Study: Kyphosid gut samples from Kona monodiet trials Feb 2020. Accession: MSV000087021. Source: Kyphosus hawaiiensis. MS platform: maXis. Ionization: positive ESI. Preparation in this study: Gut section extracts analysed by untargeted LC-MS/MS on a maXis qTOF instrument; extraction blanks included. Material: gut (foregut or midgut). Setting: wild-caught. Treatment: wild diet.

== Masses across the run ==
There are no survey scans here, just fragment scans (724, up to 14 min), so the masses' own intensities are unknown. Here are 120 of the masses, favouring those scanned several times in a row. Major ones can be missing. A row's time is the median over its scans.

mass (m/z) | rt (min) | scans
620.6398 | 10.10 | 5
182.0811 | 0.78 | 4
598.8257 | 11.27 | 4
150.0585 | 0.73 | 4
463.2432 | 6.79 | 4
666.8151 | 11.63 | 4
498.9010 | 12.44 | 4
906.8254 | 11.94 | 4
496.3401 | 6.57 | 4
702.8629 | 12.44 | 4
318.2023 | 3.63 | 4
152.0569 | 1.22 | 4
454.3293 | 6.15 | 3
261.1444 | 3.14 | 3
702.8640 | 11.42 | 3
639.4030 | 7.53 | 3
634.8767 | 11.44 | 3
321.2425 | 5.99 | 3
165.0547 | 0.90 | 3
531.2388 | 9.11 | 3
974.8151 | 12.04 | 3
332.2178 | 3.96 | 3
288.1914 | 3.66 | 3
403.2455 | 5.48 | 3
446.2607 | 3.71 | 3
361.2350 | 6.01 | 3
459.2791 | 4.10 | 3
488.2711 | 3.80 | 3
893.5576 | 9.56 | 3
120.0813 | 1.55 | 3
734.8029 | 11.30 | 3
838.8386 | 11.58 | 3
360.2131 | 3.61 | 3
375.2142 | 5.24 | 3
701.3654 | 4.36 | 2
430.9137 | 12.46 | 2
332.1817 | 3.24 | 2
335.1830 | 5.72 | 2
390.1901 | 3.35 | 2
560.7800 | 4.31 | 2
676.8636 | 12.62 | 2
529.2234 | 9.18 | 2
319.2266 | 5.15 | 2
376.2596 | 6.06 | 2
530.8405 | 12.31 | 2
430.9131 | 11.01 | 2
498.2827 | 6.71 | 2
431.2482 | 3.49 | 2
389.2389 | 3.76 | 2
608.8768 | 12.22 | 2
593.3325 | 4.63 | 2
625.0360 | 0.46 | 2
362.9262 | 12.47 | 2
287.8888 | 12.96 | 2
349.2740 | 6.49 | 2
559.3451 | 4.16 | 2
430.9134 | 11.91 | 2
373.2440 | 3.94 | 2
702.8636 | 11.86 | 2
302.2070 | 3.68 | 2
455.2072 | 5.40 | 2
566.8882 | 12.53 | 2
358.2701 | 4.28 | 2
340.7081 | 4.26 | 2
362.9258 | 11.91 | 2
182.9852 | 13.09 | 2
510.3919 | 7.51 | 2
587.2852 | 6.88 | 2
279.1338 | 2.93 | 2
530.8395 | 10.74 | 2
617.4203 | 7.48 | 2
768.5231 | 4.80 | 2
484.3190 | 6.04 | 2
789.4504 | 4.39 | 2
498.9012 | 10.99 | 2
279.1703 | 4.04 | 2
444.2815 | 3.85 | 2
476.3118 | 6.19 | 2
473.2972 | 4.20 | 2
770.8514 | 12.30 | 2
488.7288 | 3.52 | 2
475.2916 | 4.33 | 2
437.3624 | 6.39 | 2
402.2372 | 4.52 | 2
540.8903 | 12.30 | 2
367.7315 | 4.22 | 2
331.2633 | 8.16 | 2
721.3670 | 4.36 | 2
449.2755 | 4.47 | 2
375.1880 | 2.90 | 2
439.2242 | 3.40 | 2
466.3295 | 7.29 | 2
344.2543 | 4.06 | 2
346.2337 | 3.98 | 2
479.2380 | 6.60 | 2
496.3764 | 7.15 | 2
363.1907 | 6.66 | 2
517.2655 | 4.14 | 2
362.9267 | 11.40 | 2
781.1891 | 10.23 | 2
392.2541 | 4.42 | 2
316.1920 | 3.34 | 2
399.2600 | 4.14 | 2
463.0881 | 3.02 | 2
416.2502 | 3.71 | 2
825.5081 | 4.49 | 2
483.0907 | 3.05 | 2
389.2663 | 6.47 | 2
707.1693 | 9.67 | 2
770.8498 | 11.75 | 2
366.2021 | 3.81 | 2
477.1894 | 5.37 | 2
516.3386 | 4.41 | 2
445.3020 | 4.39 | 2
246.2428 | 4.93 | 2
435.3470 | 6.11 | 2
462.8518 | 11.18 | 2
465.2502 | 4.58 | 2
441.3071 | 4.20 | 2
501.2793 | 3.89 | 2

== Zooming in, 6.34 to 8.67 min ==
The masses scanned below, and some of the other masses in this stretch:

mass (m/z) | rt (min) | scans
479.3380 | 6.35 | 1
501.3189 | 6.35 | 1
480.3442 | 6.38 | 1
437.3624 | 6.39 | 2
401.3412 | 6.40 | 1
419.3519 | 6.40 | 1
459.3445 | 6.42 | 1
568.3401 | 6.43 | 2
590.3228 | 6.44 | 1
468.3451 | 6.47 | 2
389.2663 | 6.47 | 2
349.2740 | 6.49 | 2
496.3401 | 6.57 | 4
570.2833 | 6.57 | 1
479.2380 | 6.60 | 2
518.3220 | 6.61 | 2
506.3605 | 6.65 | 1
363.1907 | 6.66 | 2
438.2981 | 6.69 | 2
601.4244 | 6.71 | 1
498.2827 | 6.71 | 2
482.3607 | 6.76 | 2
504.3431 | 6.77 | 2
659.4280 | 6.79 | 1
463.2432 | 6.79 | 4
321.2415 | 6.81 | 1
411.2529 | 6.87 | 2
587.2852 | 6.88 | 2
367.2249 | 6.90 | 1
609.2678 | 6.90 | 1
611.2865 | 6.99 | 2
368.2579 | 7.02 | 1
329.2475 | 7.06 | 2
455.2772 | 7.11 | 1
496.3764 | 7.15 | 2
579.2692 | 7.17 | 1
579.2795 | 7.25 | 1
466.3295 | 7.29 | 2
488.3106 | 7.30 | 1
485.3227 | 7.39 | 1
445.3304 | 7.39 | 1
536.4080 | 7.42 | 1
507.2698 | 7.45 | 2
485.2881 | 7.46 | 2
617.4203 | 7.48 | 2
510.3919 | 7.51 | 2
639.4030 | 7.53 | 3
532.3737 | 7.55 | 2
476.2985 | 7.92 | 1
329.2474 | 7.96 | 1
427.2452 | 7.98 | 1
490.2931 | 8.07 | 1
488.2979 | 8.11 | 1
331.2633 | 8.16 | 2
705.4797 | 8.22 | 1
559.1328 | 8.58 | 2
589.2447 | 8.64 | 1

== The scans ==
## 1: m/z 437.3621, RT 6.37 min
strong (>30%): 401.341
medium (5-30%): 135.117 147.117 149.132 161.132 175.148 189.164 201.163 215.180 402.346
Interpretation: Ion formula C27H49O4+; adduct and structure open.

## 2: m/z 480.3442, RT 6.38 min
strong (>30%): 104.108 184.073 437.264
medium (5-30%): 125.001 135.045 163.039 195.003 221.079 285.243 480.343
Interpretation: Tentatively the lipid LPC O-16:1 (C24H50NO6P, [M+H]+). Confidence 0.56.
Fragment ions: 480.343 C24H51NO6P+ precursor | 285.243 C17H33O3+ | 184.073 C5H15NO4P+ | 163.039 C9H7O3+ | 135.045 C8H7O2+ | 125.001 C2H6O4P+ | 104.108 C5H14NO+

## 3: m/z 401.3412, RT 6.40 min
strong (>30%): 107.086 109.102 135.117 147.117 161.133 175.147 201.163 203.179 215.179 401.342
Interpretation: Ion formula C27H45O2+; adduct and structure open. Confidence 1.00. Likely class: Steroids and steroid derivatives.
Structure candidates, most likely first: CC(CCCC(CO)CO)C1CCC2C3C(O)CC4CC(O)CCC4(C)C3CCC12C as [M+H-2H2O]+ 15% | 3beta-Hydroxy-5beta-cholestan-26-oic acid, CC(CCCC(C)C1CCC2C3CCC4CC(O)CCC4(C)C3CCC12C)C(=O)O as [M+H-H2O]+ 4% | none of these 81%
Fragment ions: 401.342 C27H45O2+ precursor | 215.179 C16H23+ | 161.133 C12H17+ | 147.117 C11H15+ | 135.117 C10H15+ | 109.102 C8H13+ | 107.086 C8H11+

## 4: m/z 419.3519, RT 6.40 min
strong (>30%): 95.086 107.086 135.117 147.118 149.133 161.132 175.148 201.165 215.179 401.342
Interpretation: Ion formula C27H47O3+; adduct and structure open. Confidence 1.00. Likely class: Steroids and steroid derivatives.
Fragment ions: 401.342 C27H45O2+ (loss of H2O) | 215.179 C16H23+ | 201.165 C15H21+ | 175.148 C13H19+ | 161.132 C12H17+ | 149.133 C11H17+ | 147.118 C11H15+ | 135.117 C10H15+ | 107.086 C8H11+ | 95.086 C7H11+

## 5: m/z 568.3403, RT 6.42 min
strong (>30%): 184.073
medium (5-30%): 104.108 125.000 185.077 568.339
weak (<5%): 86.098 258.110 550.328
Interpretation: lysophosphatidylcholine; LPC 22:6; C30H50NO7P; [M+H]+.
Fragment ions: 568.339 C30H51NO7P+ precursor | 184.073 C5H15NO4P+ | 125.000 C2H6O4P+ | 104.108 C5H14NO+ | 86.098 C5H12N+

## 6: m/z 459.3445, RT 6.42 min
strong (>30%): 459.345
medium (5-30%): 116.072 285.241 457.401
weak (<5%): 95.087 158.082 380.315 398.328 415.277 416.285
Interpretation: Ion formula C27H48NaO4+; adduct and structure open. This ion alone may not settle the call.

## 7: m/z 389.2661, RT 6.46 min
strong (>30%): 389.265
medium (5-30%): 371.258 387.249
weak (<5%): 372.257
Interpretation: Tentative composition C22H38NaO4+.

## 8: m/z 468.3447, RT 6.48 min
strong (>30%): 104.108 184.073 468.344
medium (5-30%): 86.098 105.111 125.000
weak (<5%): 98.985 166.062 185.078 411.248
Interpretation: Tentatively the lipid LPC O-15:0 (C23H50NO6P, [M+H]+). Confidence 0.61.
Fragment ions: 468.344 C23H51NO6P+ precursor | 184.073 C5H15NO4P+ | 125.000 C2H6O4P+ | 104.108 C5H14NO+ | 86.098 C5H12N+

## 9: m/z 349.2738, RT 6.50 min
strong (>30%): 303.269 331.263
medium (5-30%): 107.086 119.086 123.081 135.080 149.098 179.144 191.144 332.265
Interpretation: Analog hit: 6-Oxocativic acid | CC1=CC(=O)C2C(C)(C)CCCC2(C)C1CCC(C)CC(=O)O | [M+H]+ | delta +28.0313 | +C2H4. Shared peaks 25, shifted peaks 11. So [M+H]+ of C22H36O3. The link is tentative.
Fragment ions: 331.263 C22H35O2+ (loss of H2O) | 303.269 C21H35O+ (loss of CH2O2) | 191.144 C13H19O+ | 179.144 C12H19O+ | 135.080 C9H11O+ | 123.081 C8H11O+ | 119.086 C9H11+ | 107.086 C8H11+

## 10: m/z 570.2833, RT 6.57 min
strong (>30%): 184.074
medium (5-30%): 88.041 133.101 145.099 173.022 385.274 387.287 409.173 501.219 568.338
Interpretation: Ion C28H45NO9P+, likely [M+H]+ of C28H44NO9P; structure open. Confidence 0.90. Likely class: Glycerophospholipids.
Fragment ions: 385.274 C25H37O3+ | 184.074 C5H15NO4P+ | 173.022 C3H10O6P+ | 133.101 C10H13+ | 88.041 C3H6NO2+

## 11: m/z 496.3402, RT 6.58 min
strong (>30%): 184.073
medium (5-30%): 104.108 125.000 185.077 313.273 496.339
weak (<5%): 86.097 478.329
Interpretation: [M+H]+ of LPC 16:0, C24H50NO7P (rule-based lipid annotation). The spectrum gives chain length, not branching or attachment site.
Fragment ions: 496.339 C24H51NO7P+ precursor | 184.073 C5H15NO4P+ | 125.000 C2H6O4P+ | 104.108 C5H14NO+ | 86.097 C5H12N+

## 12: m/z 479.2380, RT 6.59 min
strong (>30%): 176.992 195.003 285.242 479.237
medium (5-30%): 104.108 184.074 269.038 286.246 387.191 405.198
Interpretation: Tentatively the lipid LPG 14:0 (C20H41O9P, [M+Na]+). Confidence 0.50.
Fragment ions: 479.237 C20H41NaO9P+ precursor | 387.191 C17H33NaO6P+ (loss of C3H8O3) | 195.003 C3H9NaO6P+ | 176.992 C3H7NaO5P+

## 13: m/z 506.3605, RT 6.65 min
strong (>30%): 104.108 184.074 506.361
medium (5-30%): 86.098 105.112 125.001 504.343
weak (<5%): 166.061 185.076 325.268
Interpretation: Tentative composition C26H53NO6P+. This spectrum alone may not be enough to confirm it. Confidence 0.72.
Fragment ions: 506.361 C26H53NO6P+ precursor | 184.074 C5H15NO4P+ | 125.001 C2H6O4P+ | 104.108 C5H14NO+

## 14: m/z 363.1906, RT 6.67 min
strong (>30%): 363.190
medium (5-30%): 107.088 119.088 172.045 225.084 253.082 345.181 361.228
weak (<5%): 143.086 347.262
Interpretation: Mass differences fit H2O to 345.181. Low-mass fragments fit 143.086 C11H11+.

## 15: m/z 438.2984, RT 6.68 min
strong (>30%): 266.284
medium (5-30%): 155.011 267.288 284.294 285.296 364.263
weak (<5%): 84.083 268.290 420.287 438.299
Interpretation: Ion C21H45NO6P+, likely [M+H]+ of C21H44NO6P; structure open. Confidence 0.98. Likely class: Glycerophospholipids.
Fragment ions: 438.299 C21H45NO6P+ precursor | 420.287 C21H43NO5P+ (loss of H2O) | 364.263 C18H39NO4P+ (loss of C3H6O2) | 266.284 C18H36N+ | 155.011 C3H8O5P+

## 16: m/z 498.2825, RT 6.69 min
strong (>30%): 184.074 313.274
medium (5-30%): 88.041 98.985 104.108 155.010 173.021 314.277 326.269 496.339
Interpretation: Tentatively the lipid LPS 16:0 (C22H44NO9P, [M+H]+). Confidence 0.68.
Fragment ions: 326.269 C19H36NO3+ | 313.274 C19H37O3+ | 184.074 C5H15NO4P+ | 173.021 C3H10O6P+ | 155.010 C3H8O5P+ | 104.108 C5H14NO+ | 98.985 H4O4P+

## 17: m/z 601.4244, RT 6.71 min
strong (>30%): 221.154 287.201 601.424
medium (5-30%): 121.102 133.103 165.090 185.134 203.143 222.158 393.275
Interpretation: Tentative composition C40H57O4+. Confidence 0.87. Likely class: Prenol lipids.
Fragment ions: 601.424 C40H57O4+ precursor | 287.201 C19H27O2+ | 221.154 C14H21O2+ | 203.143 C14H19O+ | 185.134 C14H17+ | 121.102 C9H13+

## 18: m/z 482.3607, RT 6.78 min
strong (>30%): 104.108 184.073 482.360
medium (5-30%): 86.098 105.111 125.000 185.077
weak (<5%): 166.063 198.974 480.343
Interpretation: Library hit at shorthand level: LPC O-16:0 | C24H52NO6P | [M+H]+. Belongs to ether lysophosphatidylcholine.
Fragment ions: 482.360 C24H53NO6P+ precursor | 184.073 C5H15NO4P+ | 166.063 C5H13NO3P+ | 125.000 C2H6O4P+ | 104.108 C5H14NO+ | 86.098 C5H12N+

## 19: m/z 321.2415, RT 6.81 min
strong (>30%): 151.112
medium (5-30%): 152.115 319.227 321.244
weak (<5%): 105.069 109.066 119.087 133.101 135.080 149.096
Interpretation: Ion C20H33O3+, likely [M+H]+ of C20H32O3; structure open. Confidence 0.85.
Structure candidates for C20H32O3 [M+H]+, most likely first: 11-(3,4-dimethyl-5-propylfuran-2-yl)undec-10-enoic acid, CCCc1oc(C=CCCCCCCCCC(=O)O)c(C)c1C 57% | none of these 43%
Fragment ions: 321.244 C20H33O3+ precursor | 151.112 C10H15O+ | 133.101 C10H13+ | 109.066 C7H9O+

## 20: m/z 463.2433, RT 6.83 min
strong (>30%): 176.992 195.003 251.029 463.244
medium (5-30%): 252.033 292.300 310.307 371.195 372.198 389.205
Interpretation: Tentatively the lipid LPG O-14:1 (C20H41O8P, [M+Na]+). Confidence 0.61.
Fragment ions: 463.244 C20H41NaO8P+ precursor | 251.029 C6H13NaO7P+ | 195.003 C3H9NaO6P+ | 176.992 C3H7NaO5P+

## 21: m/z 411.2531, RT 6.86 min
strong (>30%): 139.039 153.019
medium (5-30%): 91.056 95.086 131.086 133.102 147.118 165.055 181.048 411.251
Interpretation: [M+H]+ of C26H34O4; a weak lead is CCC=CCC=CCC=CCC=CCC=CCCCC(=O)c1c(O)cc(O)cc1O or something close to it. Confidence 0.52.
Structure candidates, most likely first: CCC=CCC=CCC=CCC=CCC=CCCCC(=O)c1c(O)cc(O)cc1O as [M+H]+ 36% | CCCC(O)CC=CCC=CCC=CCC=CCCCC(=O)c1c(O)cc(O)cc1O as [M+H-H2O]+ 3% | none of these 61%
Fragment ions: 411.251 C26H35O4+ precursor | 165.055 C9H9O3+ | 153.019 C7H5O4+ | 147.118 C11H15+ | 139.039 C7H7O3+ | 133.102 C10H13+ | 131.086 C10H11+ | 95.086 C7H11+

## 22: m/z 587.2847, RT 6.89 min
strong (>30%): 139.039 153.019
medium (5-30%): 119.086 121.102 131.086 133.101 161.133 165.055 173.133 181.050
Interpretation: Ion formula C32H43O10+; adduct and structure open. Confidence 0.92.
Fragment ions: 181.050 C9H9O4+ | 173.133 C13H17+ | 165.055 C9H9O3+ | 161.133 C12H17+ | 153.019 C7H5O4+ | 139.039 C7H7O3+ | 133.101 C10H13+ | 131.086 C10H11+ | 121.102 C9H13+ | 119.086 C9H11+

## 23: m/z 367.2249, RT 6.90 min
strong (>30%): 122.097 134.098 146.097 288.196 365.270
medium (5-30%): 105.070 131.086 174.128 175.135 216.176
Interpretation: Tentative composition C22H32NaO3+. A better scan would help confirm this. Some main peaks are unassigned, so the spectrum may be mixed.

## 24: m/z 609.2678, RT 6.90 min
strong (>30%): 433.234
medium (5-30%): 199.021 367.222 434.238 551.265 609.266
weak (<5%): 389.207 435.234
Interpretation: Tentative composition C32H42NaO10+. This ion alone may not settle the call.

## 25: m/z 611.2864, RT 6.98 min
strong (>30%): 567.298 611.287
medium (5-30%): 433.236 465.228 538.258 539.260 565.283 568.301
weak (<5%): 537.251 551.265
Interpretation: Ion C35H39N4O6+, likely [M+H]+ of C35H38N4O6; structure open. Confidence 0.95. Likely class: Tetrapyrroles and derivatives.
Fragment ions: 611.287 C35H39N4O6+ precursor | 567.298 C34H39N4O4+ (loss of CO2) | 565.283 C34H37N4O4+ (loss of CH2O2) | 538.258 C32H34N4O4+• | 537.251 C32H33N4O4+ (loss of C3H6O2) | 465.228 C28H33O6+ | 433.236 C26H31N3O3+•

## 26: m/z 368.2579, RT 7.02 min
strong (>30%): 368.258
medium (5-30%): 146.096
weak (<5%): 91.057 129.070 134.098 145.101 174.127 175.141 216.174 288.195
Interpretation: Tentative composition C24H34NO2+.

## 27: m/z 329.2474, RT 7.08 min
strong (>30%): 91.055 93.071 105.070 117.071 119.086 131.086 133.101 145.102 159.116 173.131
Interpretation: Ion formula C22H33O2+; adduct and structure open. Confidence 1.00.
Fragment ions: 145.102 C11H13+ | 133.101 C10H13+ | 131.086 C10H11+ | 119.086 C9H11+ | 117.071 C9H9+ | 105.070 C8H9+ | 93.071 C7H9+ | 91.055 C7H7+

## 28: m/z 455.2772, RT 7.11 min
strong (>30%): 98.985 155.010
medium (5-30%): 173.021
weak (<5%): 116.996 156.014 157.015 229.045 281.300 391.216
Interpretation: Ion C21H44O8P+, likely [M+H]+ of C21H43O8P; structure open. Confidence 0.90. Likely class: Glycerophospholipids. A better scan would help confirm this.
Fragment ions: 173.021 C3H10O6P+ | 155.010 C3H8O5P+ | 98.985 H4O4P+

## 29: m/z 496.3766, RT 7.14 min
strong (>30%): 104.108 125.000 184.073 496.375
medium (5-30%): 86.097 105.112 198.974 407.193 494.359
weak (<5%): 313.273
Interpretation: Likely the lipid LPC O-17:0 (C25H54NO6P, [M+H]+). Confidence 0.74.
Fragment ions: 496.375 C25H55NO6P+ precursor | 184.073 C5H15NO4P+ | 125.000 C2H6O4P+ | 104.108 C5H14NO+ | 86.097 C5H12N+

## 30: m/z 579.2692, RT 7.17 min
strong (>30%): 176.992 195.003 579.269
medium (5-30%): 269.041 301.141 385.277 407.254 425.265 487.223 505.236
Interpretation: Likely the lipid LPG 22:6 (C28H45O9P, [M+Na]+). Confidence 0.71.
Fragment ions: 579.269 C28H45NaO9P+ precursor | 505.236 C27H38O7P+ | 487.223 C25H37NaO6P+ (loss of C3H8O3) | 269.041 C6H15NaO8P+ | 195.003 C3H9NaO6P+ | 176.992 C3H7NaO5P+

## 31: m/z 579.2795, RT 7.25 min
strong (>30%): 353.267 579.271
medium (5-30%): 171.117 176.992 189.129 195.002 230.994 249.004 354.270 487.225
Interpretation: Tentatively the lipid SQMG 16:0 (C25H48O11S, [M+Na]+). This ion alone may not settle the call. Confidence 0.57.
Fragment ions: 353.267 C19H38NaO4+ | 171.117 C13H15+

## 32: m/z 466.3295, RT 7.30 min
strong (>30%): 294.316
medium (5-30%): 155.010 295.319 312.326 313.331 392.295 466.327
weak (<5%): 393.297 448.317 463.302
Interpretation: Ion C23H49NO6P+, likely [M+H]+ of C23H48NO6P; structure open. Confidence 0.98. Likely class: Glycerophospholipids.
Structure candidates for C23H48NO6P [M+H]+, most likely first: CCCCCCCCC=CCCCCCCCCNCCOP(=O)(O)OCC(O)CO (in silico) 9% | none of these 91%
Fragment ions: 466.327 C23H49NO6P+ precursor | 392.295 C20H43NO4P+ (loss of C3H6O2) | 294.316 C20H40N+ | 155.010 C3H8O5P+

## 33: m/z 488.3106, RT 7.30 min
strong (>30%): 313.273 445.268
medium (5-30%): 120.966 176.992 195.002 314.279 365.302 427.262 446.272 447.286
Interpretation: Comes out with scan 32, and together they fit one molecule, C23H48NO6P, as [M+H]+ there and [M+Na]+ here. The ion is then C23H48NNaO6P+.

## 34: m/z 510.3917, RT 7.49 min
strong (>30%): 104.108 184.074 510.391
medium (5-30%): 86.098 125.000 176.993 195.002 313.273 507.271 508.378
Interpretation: Likely the lipid LPC O-18:0 (C26H56NO6P, [M+H]+). Confidence 0.75.
Fragment ions: 510.391 C26H57NO6P+ precursor | 184.074 C5H15NO4P+ | 125.000 C2H6O4P+ | 104.108 C5H14NO+

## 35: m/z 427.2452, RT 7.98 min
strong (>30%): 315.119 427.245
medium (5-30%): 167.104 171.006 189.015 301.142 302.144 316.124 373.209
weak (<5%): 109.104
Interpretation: Tentative composition C24H36NaO5+. A better scan would help confirm this.

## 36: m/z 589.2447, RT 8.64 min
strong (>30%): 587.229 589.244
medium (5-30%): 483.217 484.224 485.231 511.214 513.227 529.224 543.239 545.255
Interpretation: Tentative composition C35H33N4O5+.

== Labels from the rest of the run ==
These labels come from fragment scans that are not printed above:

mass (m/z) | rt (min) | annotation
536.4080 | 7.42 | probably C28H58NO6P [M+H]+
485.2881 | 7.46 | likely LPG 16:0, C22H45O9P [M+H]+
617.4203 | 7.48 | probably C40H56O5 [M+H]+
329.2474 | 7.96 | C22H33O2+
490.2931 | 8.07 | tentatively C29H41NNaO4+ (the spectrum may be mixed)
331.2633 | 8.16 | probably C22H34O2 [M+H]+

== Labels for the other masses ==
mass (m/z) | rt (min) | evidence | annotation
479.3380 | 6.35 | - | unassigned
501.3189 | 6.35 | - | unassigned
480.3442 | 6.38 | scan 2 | tentatively LPC O-16:1, C24H50NO6P [M+H]+
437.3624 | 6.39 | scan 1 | probably C27H49O4+
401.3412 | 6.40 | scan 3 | C27H45O2+
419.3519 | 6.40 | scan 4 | C27H47O3+
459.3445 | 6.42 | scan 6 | probably C27H48NaO4+
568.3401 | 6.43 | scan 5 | LPC 22:6, C30H50NO7P [M+H]+
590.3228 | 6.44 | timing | probably [M+Na]+ of the molecule that gives 568.3401 (LPC 22:6)
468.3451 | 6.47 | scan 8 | tentatively LPC O-15:0, C23H50NO6P [M+H]+
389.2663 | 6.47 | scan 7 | tentatively C22H38NaO4+
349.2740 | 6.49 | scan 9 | probably C22H36O3 [M+H]+
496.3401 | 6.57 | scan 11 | LPC 16:0, C24H50NO7P [M+H]+
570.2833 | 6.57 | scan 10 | probably C28H44NO9P [M+H]+
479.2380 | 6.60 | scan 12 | tentatively LPG 14:0, C20H41O9P [M+Na]+
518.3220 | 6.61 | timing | probably [M+Na]+ of the molecule that gives 496.3401 (LPC 16:0)
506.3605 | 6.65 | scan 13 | tentatively C26H53NO6P+
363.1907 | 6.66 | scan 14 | unassigned
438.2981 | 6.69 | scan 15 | probably C21H44NO6P [M+H]+
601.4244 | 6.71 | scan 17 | tentatively C40H57O4+
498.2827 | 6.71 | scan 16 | tentatively LPS 16:0, C22H44NO9P [M+H]+
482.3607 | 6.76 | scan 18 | putatively LPC O-16:0, C24H52NO6P [M+H]+
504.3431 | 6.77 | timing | probably [M+Na]+ of the molecule that gives 482.3607 (putatively LPC O-16:0)
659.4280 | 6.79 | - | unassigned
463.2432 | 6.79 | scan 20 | tentatively LPG O-14:1, C20H41O8P [M+Na]+
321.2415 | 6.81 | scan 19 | probably C20H32O3 [M+H]+
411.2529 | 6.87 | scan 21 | tentatively CCC=CCC=CCC=CCC=CCC=CCCCC(=O)c1c(O)cc(O)cc1O or an isomer, C26H34O4 [M+H]+
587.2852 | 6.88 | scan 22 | C32H43O10+
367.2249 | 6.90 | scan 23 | tentatively C22H32NaO3+ (the spectrum may be mixed)
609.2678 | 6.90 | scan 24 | tentatively C32H42NaO10+
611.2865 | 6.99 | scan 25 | probably C35H38N4O6 [M+H]+
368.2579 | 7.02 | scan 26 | tentatively C24H34NO2+
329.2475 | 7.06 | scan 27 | C22H33O2+
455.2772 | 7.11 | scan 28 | probably C21H43O8P [M+H]+
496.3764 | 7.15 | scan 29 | likely LPC O-17:0, C25H54NO6P [M+H]+
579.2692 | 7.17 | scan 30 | likely LPG 22:6, C28H45O9P [M+Na]+
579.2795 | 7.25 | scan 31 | tentatively SQMG 16:0, C25H48O11S [M+Na]+
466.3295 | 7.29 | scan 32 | probably C23H48NO6P [M+H]+
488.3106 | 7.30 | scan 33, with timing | probably [M+Na]+ of the molecule that gives 466.3295 (C23H48NO6P)
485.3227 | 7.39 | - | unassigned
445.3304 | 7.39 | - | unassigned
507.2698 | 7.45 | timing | probably [M+Na]+ of the molecule that gives 485.2881 (likely LPG 16:0)
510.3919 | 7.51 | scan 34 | likely LPC O-18:0, C26H56NO6P [M+H]+
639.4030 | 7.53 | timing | probably [M+Na]+ of the molecule that gives 617.4203 (C40H56O5)
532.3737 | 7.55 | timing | probably [M+Na]+ of the molecule that gives 510.3919 (likely LPC O-18:0)
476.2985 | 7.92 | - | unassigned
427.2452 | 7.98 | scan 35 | tentatively C24H36NaO5+
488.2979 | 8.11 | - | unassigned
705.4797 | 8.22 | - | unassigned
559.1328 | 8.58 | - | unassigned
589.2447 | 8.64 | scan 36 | tentatively C35H33N4O5+

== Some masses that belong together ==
- At 6.43 min, 2 masses probably come from one molecule, LPC 22:6 (C30H50NO7P): 568.3401 [M+H]+ and 590.3228 [M+Na]+.
- At 6.57 min, 2 masses probably come from one molecule, LPC 16:0 (C24H50NO7P): 496.3401 [M+H]+ and 518.3220 [M+Na]+.
- At 6.76 min, 2 masses probably come from one molecule, putatively LPC O-16:0 (C24H52NO6P): 482.3607 [M+H]+ and 504.3431 [M+Na]+.
- At 7.29 min, 2 masses probably come from one molecule, C23H48NO6P: 466.3295 [M+H]+ and 488.3106 [M+Na]+.
- At 7.46 min, 2 masses probably come from one molecule, likely LPG 16:0 (C22H45O9P): 485.2881 [M+H]+ and 507.2698 [M+Na]+.
- At 7.48 min, 2 masses probably come from one molecule, C40H56O5: 617.4203 [M+H]+ and 639.4030 [M+Na]+.
- At 7.51 min, 2 masses probably come from one molecule, likely LPC O-18:0 (C26H56NO6P): 510.3919 [M+H]+ and 532.3737 [M+Na]+.